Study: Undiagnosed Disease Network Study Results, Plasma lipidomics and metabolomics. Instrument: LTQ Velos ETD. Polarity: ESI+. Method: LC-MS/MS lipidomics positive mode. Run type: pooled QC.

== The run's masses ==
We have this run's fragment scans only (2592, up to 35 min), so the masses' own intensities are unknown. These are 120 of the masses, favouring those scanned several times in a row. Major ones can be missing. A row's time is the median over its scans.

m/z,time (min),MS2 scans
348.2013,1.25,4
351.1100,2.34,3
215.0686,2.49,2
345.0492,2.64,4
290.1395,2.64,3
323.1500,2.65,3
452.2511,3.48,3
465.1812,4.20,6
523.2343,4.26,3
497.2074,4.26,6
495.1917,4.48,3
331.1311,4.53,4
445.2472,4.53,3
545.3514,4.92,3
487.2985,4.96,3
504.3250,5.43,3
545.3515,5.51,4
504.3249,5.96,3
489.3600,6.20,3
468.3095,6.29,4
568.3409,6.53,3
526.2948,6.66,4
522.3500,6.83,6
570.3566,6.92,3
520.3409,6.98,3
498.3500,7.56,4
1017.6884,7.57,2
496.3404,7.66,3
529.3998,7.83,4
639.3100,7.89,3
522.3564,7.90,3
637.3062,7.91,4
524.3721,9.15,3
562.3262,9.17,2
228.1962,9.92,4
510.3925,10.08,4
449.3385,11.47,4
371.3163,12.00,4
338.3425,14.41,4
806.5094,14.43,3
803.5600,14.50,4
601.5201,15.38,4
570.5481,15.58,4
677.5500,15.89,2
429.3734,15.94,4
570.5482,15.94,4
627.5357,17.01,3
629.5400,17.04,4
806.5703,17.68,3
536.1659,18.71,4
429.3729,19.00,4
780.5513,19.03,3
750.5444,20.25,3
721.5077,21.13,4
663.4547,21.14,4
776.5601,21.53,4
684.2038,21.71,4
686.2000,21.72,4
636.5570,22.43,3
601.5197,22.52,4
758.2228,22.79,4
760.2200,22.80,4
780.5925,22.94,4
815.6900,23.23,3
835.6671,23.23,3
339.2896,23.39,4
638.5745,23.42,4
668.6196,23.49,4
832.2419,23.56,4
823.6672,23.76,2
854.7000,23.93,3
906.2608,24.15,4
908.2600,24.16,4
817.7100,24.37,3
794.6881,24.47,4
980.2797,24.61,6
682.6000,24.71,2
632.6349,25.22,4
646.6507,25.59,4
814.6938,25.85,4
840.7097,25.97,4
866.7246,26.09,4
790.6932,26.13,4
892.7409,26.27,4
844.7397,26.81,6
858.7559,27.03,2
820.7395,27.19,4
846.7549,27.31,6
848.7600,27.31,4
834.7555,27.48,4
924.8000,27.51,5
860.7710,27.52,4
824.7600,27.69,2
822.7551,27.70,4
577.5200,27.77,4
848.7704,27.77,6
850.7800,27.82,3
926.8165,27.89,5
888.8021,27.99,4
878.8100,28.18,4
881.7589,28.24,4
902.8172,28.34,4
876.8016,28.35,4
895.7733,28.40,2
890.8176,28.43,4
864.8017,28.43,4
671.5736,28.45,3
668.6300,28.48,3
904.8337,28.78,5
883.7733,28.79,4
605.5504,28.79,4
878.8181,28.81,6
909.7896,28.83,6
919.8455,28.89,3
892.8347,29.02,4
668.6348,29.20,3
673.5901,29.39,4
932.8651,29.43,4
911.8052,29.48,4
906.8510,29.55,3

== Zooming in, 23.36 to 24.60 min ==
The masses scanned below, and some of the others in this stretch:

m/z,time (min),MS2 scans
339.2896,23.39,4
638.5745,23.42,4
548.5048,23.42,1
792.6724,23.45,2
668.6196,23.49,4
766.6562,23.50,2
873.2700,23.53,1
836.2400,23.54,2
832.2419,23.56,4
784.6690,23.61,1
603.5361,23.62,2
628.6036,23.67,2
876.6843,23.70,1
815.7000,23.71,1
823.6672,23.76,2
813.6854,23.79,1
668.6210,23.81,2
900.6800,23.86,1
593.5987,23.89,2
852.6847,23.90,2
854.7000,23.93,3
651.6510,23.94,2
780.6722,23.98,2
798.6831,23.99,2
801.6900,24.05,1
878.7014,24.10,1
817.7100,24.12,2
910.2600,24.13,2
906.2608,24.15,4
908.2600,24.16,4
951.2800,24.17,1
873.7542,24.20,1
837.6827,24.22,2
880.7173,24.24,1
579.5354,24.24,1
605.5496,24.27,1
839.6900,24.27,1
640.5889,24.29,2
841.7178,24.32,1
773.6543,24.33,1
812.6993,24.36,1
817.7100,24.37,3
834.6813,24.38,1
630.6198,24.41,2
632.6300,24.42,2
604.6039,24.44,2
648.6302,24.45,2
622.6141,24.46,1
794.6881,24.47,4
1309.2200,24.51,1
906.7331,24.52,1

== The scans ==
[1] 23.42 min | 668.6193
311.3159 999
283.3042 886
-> Ion formula probably C41H82NO5+. A better scan would help confirm this.

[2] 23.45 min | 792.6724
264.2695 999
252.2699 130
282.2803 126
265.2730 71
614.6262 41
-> Likely the lipid HexCer 42:2;O2 (C48H91NO8, [M+H-H2O]+).
Peak formulas, by exact mass:
  614.6262 C42H80NO+
  282.2803 C18H36NO+
  264.2695 C18H34N+
  252.2699 C17H34N+

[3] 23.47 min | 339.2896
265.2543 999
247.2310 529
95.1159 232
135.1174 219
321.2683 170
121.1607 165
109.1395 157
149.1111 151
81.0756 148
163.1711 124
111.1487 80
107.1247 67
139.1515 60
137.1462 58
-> Composition C21H39O3+; not identified further.

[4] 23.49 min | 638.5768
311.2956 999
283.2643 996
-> Reads as inorganic or metal-containing ion. A better scan would help confirm this.

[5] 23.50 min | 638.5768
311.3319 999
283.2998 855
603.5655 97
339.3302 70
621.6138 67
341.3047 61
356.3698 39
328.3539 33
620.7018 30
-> Reads as inorganic or metal-containing ion. A better scan would help confirm this.

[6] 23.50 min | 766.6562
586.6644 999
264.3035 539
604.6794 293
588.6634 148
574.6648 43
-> Composition C46H88NO7+; not identified further. A better scan would help confirm this.

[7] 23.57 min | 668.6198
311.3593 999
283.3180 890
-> Ion formula probably C41H82NO5+. A better scan would help confirm this. Some main peaks are unassigned, so the spectrum may be mixed.

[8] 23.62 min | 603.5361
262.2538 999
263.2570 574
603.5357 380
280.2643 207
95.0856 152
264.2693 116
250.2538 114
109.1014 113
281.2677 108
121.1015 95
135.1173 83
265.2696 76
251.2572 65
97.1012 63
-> Ion formula probably C39H71O4+. A better scan would help confirm this. Some main peaks are unassigned, so the spectrum may be mixed.

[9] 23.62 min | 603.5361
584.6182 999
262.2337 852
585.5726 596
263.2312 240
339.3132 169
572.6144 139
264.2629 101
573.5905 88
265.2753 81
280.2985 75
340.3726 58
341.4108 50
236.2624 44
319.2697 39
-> Ion formula probably C39H71O4+. Some main peaks are unassigned, so the spectrum may be mixed.

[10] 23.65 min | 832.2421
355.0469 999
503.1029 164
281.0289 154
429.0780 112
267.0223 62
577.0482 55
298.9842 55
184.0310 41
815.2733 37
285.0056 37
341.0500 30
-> Reads as siloxane background ion. A better scan would help confirm this.

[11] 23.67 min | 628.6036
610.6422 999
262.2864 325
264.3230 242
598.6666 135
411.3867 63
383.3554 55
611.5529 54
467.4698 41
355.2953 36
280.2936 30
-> Composition C42H78NO2+; not identified further. A better scan would help confirm this. Some main peaks are unassigned, so the spectrum may be mixed.

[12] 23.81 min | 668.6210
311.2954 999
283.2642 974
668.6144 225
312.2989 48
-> Ion formula probably C41H82NO5+.
Peak formulas, by exact mass:
  668.6144 precursor
  311.2954 C20H39O2+
  283.2642 C18H35O2+

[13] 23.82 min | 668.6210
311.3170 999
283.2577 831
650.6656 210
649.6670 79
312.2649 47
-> Ion formula probably C41H82NO5+.

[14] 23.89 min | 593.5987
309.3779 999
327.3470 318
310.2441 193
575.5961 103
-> Ion formula probably C38H77N2O2+. A better scan would help confirm this. Some main peaks are unassigned, so the spectrum may be mixed.

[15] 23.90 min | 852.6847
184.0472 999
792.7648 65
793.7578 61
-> Ion formula probably C50H95NO7P+. A better scan would help confirm this. Some main peaks are unassigned, so the spectrum may be mixed.

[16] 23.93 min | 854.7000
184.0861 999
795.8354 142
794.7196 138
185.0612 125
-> Ion C50H97NO7P+, likely [M+H]+ of C50H96NO7P; structure open. A better scan would help confirm this.

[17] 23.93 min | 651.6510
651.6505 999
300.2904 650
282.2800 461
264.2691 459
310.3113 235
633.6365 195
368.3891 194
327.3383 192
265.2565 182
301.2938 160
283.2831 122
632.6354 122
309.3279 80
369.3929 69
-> Reads as inorganic or metal-containing ion. A better scan would help confirm this.

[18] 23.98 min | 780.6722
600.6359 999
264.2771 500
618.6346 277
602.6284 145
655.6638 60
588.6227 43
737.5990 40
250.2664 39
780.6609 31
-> Ion formula probably C47H90NO7+.

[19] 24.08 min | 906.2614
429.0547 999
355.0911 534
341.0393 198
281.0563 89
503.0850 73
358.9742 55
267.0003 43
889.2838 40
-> Reads as siloxane background ion. A better scan would help confirm this.

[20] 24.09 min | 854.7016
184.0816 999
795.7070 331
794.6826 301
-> Ion formula probably C50H97NO7P+. A better scan would help confirm this.

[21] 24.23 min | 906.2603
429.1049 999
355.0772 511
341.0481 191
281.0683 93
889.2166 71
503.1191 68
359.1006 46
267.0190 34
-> Reads as siloxane background ion. A better scan would help confirm this.

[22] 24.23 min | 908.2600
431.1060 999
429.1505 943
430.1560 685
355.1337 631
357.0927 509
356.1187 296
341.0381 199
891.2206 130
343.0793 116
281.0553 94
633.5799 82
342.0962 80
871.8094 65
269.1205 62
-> Reads as siloxane background ion. A better scan would help confirm this.

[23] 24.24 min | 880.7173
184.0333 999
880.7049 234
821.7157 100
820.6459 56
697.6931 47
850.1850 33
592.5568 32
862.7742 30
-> Composition C52H99NO7P+; not identified further. A better scan would help confirm this. Some main peaks are unassigned, so the spectrum may be mixed.

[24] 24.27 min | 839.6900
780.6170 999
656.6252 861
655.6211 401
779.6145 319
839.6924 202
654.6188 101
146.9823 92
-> Ion formula probably C47H95N2NaO6P+. What was isolated is the M+2 isotope of that ion.

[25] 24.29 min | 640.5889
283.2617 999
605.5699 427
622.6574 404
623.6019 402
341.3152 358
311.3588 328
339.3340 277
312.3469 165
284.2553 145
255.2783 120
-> Ion formula probably C39H78NO5+.

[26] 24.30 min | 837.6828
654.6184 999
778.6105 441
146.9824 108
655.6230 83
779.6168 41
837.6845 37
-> Likely the lipid SM 42:1;O2 (C47H95N2O6P, [M+Na]+).
Peak formulas, by exact mass:
  837.6845 precursor
  778.6105 C44H86NNaO6P+
  146.9824 C2H5NaO4P+

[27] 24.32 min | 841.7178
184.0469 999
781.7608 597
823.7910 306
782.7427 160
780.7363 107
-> Ion formula probably C49H98N2O6P+. A better scan would help confirm this.

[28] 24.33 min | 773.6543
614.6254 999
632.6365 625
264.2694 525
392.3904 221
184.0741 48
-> Likely the lipid PE-Cer 42:1;O2 (C44H89N2O6P, [M+H]+).
Peak formulas, by exact mass:
  632.6365 C42H82NO2+
  614.6254 C42H80NO+
  392.3904 C26H50NO+
  264.2694 C18H34N+
  184.0741 C5H15NO4P+

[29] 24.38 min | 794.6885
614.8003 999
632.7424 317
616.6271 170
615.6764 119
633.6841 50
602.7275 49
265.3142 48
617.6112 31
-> Composition C48H92NO7+; not identified further. A better scan would help confirm this. Some main peaks are unassigned, so the spectrum may be mixed.

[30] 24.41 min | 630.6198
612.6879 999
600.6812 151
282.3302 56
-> Composition C42H80NO2+; not identified further. A better scan would help confirm this. Some main peaks are unassigned, so the spectrum may be mixed.

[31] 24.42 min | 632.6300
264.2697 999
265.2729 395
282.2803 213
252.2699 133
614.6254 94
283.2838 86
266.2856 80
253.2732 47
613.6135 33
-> Reads as inorganic or metal-containing ion. A better scan would help confirm this.

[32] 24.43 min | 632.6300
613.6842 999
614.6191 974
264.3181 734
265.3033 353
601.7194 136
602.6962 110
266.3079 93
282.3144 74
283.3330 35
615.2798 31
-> Reads as inorganic or metal-containing ion.

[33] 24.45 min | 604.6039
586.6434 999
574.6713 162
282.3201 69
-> Ion formula probably C40H78NO2+. A better scan would help confirm this. Some main peaks are unassigned, so the spectrum may be mixed.

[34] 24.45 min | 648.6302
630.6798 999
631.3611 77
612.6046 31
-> Ion formula probably C42H82NO3+. Some main peaks are unassigned, so the spectrum may be mixed.

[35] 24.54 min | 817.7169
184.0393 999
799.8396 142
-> Ion formula probably C47H98N2O6P+. A better scan would help confirm this.

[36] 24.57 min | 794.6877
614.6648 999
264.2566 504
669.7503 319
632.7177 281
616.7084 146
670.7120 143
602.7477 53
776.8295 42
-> Composition C48H92NO7+; not identified further. A better scan would help confirm this.

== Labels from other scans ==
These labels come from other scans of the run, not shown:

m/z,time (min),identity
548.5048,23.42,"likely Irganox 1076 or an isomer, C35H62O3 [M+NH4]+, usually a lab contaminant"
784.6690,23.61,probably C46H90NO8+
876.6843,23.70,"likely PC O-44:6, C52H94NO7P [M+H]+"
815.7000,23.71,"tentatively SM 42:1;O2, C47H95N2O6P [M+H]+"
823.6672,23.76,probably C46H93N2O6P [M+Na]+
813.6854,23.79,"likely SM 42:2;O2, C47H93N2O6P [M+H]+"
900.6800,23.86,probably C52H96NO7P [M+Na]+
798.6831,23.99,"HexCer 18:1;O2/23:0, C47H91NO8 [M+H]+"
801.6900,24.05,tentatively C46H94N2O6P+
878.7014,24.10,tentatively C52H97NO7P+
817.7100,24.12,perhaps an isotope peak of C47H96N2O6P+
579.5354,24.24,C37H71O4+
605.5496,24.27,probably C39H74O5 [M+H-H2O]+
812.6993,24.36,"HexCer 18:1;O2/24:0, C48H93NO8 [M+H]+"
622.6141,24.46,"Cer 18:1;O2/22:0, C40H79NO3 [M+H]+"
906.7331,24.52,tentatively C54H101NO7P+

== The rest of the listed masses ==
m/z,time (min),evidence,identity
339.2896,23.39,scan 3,probably C21H39O3+
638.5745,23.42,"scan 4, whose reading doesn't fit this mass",no label
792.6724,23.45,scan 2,"likely HexCer 42:2;O2, C48H91NO8 [M+H-H2O]+"
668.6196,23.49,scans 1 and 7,tentatively C41H82NO5+
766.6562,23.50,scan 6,probably C46H88NO7+
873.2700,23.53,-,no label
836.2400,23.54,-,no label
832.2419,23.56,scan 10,probably a siloxane background ion
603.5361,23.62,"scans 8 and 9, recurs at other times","tentatively C39H71O4+ (the spectrum may be mixed) (perhaps background, or a peak's tail)"
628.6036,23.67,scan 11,probably C42H78NO2+ (the spectrum may be mixed)
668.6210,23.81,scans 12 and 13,tentatively C41H82NO5+
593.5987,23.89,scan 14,tentatively C38H77N2O2+ (the spectrum may be mixed)
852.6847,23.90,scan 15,tentatively C50H95NO7P+ (the spectrum may be mixed)
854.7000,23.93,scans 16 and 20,probably C50H96NO7P [M+H]+
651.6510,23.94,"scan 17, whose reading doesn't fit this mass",no label
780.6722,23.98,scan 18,tentatively C47H90NO7+
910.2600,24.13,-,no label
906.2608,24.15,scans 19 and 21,probably a siloxane background ion
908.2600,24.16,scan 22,probably a siloxane background ion
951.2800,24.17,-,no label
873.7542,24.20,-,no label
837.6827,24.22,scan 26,"likely SM 42:1;O2, C47H95N2O6P [M+Na]+"
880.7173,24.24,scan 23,probably C52H99NO7P+ (the spectrum may be mixed)
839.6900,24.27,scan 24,perhaps an isotope peak of C47H95N2NaO6P+
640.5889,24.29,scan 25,tentatively C39H78NO5+
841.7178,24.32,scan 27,tentatively C49H98N2O6P+
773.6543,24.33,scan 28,"likely PE-Cer 42:1;O2, C44H89N2O6P [M+H]+"
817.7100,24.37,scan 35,tentatively C47H98N2O6P+
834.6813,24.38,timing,probably [M+Na]+ of the molecule that gives 812.6993 (HexCer 18:1;O2/24:0)
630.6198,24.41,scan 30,probably C42H80NO2+ (the spectrum may be mixed)
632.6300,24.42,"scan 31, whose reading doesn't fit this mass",no label
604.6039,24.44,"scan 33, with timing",probably [M+H-H2O]+ of the molecule that gives 622.6141 (Cer 18:1;O2/22:0)
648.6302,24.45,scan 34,tentatively C42H82NO3+ (the spectrum may be mixed)
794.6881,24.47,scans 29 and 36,probably C48H92NO7+ (the spectrum may be mixed)
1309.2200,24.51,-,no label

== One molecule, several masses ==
- At 24.36 min, 2 masses probably come from one molecule, HexCer 18:1;O2/24:0 (C48H93NO8): 812.6993 [M+H]+ and 834.6813 [M+Na]+.
- At 24.46 min, 2 masses probably come from one molecule, Cer 18:1;O2/22:0 (C40H79NO3): 622.6141 [M+H]+ and 604.6039 [M+H-H2O]+.